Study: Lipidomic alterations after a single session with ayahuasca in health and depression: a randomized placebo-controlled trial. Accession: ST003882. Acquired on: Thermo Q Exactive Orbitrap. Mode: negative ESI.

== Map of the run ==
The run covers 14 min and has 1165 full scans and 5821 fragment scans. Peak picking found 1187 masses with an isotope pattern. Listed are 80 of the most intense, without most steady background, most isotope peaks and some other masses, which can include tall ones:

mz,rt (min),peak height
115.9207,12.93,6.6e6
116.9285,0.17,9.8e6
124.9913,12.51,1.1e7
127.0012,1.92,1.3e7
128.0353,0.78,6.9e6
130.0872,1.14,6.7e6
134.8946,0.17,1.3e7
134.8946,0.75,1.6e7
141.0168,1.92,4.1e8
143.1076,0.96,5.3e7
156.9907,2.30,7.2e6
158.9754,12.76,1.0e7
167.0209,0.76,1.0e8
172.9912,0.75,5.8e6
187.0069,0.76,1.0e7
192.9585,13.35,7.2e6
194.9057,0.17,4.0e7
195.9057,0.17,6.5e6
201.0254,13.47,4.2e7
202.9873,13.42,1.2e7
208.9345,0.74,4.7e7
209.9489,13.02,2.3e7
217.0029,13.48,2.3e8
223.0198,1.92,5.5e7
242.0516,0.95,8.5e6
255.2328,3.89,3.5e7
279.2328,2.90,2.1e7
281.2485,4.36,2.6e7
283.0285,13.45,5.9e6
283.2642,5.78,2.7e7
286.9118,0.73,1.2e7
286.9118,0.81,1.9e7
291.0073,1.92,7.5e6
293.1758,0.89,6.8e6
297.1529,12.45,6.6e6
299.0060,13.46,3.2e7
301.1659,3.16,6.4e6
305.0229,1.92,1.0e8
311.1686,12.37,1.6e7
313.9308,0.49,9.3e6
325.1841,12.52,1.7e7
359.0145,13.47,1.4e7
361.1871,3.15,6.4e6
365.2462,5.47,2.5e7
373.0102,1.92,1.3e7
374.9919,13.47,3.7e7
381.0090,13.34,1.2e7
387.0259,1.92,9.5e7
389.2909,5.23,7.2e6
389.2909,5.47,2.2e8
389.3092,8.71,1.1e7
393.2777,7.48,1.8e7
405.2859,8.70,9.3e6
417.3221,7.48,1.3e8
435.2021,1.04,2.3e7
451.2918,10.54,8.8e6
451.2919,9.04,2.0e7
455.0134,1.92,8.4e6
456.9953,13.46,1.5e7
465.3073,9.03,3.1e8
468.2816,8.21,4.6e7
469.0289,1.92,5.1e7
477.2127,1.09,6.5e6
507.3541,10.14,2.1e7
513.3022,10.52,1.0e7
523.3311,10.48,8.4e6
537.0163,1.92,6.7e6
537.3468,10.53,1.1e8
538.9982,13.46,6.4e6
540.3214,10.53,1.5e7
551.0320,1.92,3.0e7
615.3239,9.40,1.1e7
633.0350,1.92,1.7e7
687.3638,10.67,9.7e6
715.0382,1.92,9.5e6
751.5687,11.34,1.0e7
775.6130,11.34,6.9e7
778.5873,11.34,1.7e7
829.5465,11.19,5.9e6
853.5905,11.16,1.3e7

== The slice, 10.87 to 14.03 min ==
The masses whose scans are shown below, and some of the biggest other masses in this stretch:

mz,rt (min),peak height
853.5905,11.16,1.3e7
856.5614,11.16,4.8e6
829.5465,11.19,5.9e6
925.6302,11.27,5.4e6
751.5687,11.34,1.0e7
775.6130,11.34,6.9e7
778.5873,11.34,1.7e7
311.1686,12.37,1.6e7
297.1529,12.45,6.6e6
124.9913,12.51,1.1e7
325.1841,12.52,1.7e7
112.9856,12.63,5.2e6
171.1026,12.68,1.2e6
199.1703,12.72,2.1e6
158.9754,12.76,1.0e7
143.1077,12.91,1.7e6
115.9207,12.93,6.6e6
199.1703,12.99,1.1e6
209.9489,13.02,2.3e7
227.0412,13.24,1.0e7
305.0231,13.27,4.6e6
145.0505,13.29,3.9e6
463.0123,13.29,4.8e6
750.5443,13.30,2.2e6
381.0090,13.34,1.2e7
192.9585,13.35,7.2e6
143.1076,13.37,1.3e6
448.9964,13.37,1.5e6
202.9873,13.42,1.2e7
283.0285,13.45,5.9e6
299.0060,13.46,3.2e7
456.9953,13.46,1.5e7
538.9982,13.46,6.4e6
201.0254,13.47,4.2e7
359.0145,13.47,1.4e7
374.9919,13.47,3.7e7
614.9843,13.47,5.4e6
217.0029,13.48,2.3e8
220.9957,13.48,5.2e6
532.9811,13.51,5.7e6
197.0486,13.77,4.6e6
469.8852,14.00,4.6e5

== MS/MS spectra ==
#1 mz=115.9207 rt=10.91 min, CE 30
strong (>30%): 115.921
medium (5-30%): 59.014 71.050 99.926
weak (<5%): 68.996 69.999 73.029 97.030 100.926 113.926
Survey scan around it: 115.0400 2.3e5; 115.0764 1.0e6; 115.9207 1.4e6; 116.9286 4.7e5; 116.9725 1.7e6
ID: Unknown.

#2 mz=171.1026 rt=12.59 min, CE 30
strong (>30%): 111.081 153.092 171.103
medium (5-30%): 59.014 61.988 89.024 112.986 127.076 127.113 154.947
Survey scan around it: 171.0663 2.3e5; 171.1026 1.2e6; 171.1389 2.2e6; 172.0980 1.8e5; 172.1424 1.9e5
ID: Composition C9H15O3-; not identified further.
Peak assignments:
171.103 = precursor
153.092 = C9H13O2-
127.113 = C8H15O-
127.076 = C7H11O2-
111.081 = C7H11O-
89.024 = C3H5O3-
59.014 = C2H3O2-

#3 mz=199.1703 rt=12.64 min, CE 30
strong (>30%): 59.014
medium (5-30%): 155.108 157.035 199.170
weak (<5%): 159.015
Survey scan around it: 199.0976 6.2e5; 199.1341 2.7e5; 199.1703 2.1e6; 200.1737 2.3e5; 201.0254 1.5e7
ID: C12H23O2-; most likely C12H24O2 as [M-H]-. No structure assigned.
Peak assignments:
199.170 = precursor
155.108 = C9H15O2-
59.014 = C2H3O2-
Chance of each structure for C12H24O2 [M-H]-:
Decyl acetate, CCCCCCCCCCOC(C)=O 30%
Methyl undecanoate, CCCCCCCCCCC(=O)OC 5%
Ethyl decanoate, CCCCCCCCCC(=O)OCC 4%
Octyl isobutyrate, CCCCCCCCOC(=O)C(C)C 3%
not listed 58%

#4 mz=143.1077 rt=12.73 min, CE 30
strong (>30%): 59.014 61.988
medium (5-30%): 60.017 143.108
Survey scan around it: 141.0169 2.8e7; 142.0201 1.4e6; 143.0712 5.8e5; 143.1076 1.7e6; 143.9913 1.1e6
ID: Composition C8H15O2-; not identified further.
Peak assignments:
143.108 = precursor
59.014 = C2H3O2-

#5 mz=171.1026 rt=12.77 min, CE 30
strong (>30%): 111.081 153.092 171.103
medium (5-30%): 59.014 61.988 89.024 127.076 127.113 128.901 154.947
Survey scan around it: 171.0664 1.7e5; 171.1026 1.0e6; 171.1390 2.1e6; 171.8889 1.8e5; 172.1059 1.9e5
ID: Composition C9H15O3-; not identified further.
Peak assignments:
171.103 = precursor
153.092 = C9H13O2-
127.113 = C8H15O-
127.076 = C7H11O2-
111.081 = C7H11O-
89.024 = C3H5O3-
59.014 = C2H3O2-

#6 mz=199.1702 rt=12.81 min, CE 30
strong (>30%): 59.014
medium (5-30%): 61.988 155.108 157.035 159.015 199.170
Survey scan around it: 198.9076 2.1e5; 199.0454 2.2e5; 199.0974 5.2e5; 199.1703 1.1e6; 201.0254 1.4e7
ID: C12H23O2-; most likely C12H24O2 as [M-H]-. No structure assigned.
Peak assignments:
199.170 = precursor
155.108 = C9H15O2-
59.014 = C2H3O2-
Chance of each structure for C12H24O2 [M-H]-:
Decyl acetate, CCCCCCCCCCOC(C)=O 30%
Methyl undecanoate, CCCCCCCCCCC(=O)OC 5%
Ethyl decanoate, CCCCCCCCCC(=O)OCC 4%
Octyl isobutyrate, CCCCCCCCOC(=O)C(C)C 3%
not listed 58%

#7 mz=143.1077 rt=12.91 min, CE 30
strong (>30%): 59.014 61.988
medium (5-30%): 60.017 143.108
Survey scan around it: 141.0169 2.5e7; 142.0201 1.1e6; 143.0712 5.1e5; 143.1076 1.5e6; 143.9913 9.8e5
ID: Composition C8H15O2-; not identified further.
Peak assignments:
143.108 = precursor
59.014 = C2H3O2-

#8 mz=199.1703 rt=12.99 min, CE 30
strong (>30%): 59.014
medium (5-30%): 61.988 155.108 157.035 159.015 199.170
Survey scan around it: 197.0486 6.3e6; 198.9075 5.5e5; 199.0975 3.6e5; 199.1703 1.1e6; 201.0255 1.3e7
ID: Composition C12H23O2-; not identified further.
Peak assignments:
199.170 = precursor
155.108 = C9H15O2-
59.014 = C2H3O2-

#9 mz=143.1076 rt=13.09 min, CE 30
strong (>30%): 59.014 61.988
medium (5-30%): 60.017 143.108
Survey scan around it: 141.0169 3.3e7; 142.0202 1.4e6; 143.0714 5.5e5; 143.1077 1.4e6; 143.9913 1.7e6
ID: Composition C8H15O2-; not identified further.
Peak assignments:
143.108 = precursor
59.014 = C2H3O2-

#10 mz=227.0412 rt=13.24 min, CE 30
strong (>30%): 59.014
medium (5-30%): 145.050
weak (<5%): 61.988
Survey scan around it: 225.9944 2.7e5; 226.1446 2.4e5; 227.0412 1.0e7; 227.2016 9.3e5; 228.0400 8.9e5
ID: Best formula C6H12O9 as [M-H]-; not identified further.
Peak assignments:
59.014 = C2H3O2-

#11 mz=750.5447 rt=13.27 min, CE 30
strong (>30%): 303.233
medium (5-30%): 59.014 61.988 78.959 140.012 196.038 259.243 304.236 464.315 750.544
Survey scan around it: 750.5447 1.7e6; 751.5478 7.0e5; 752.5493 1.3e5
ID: Composition C43H77NO7P-; not identified further. Class: Glycerophospholipids.
Peak assignments:
750.544 = precursor
464.315 = C23H47NO6P-
303.233 = C20H31O2-
259.243 = C19H31-
196.038 = C5H11NO5P-
140.012 = C2H7NO4P-
78.959 = O3P-
59.014 = C2H3O2-

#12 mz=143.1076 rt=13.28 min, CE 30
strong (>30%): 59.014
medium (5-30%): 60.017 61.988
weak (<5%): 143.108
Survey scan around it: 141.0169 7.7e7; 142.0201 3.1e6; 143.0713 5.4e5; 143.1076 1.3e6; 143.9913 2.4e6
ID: Composition C8H15O2-; not identified further.
Peak assignments:
143.108 = precursor
59.014 = C2H3O2-

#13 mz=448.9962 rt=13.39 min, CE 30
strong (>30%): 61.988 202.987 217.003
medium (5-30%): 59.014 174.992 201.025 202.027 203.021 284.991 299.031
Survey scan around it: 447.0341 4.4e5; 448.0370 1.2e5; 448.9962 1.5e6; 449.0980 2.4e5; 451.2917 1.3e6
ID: By mass alone: 59.014 C2H3O2-. Candidate ion formulas, none certain: C14H13N2O11S2- 0.13.

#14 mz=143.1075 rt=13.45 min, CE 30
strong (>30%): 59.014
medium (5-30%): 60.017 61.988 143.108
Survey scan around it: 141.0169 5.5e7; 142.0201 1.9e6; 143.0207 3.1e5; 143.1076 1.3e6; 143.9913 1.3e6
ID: Composition C8H15O2-; not identified further.
Peak assignments:
143.108 = precursor
59.014 = C2H3O2-

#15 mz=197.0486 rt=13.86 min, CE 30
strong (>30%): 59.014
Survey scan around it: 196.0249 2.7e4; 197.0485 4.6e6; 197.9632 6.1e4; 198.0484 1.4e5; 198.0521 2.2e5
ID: By mass alone: 59.014 C2H3O2-. Candidate ion formulas, none certain: C6H13O5S- 0.69. The first would be C6H14O5S as [M-H]-.

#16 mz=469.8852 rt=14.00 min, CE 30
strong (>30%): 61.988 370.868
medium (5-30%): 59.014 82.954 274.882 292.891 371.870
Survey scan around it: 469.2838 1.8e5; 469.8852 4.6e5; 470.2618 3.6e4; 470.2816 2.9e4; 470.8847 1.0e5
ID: Likely inorganic or metal-containing ion.

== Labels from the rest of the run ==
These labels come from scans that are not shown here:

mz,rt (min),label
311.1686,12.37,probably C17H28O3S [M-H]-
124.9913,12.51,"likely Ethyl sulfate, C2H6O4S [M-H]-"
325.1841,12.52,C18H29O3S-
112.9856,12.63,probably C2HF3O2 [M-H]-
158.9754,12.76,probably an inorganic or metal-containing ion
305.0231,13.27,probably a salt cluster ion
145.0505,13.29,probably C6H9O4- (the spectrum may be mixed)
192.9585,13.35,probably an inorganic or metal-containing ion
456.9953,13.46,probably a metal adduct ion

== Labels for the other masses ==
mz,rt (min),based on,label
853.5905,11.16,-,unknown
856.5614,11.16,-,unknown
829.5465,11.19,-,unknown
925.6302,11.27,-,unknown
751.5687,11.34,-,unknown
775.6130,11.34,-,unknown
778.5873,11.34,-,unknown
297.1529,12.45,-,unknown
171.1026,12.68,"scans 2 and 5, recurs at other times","C9H15O3- (perhaps background, or a peak's tail)"
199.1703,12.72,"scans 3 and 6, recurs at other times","probably C12H24O2 [M-H]- (perhaps background, or a peak's tail)"
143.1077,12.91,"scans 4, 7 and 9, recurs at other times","C8H15O2- (perhaps background, or a peak's tail)"
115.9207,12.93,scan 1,unknown
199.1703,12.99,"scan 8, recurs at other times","C12H23O2- (perhaps background, or a peak's tail)"
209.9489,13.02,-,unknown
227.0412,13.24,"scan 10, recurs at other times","probably C6H12O9 [M-H]- (perhaps background, or a peak's tail)"
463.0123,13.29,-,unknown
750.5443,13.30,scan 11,C43H77NO7P-
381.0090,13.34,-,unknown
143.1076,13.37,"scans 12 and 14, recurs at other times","C8H15O2- (perhaps background, or a peak's tail)"
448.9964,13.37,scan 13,unknown
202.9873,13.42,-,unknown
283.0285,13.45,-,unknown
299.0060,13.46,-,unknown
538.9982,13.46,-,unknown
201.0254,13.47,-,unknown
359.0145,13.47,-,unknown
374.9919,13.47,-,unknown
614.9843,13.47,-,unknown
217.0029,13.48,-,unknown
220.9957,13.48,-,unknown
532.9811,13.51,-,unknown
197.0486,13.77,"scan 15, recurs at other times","unknown (perhaps background, or a peak's tail)"
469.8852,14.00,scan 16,probably an inorganic or metal-containing ion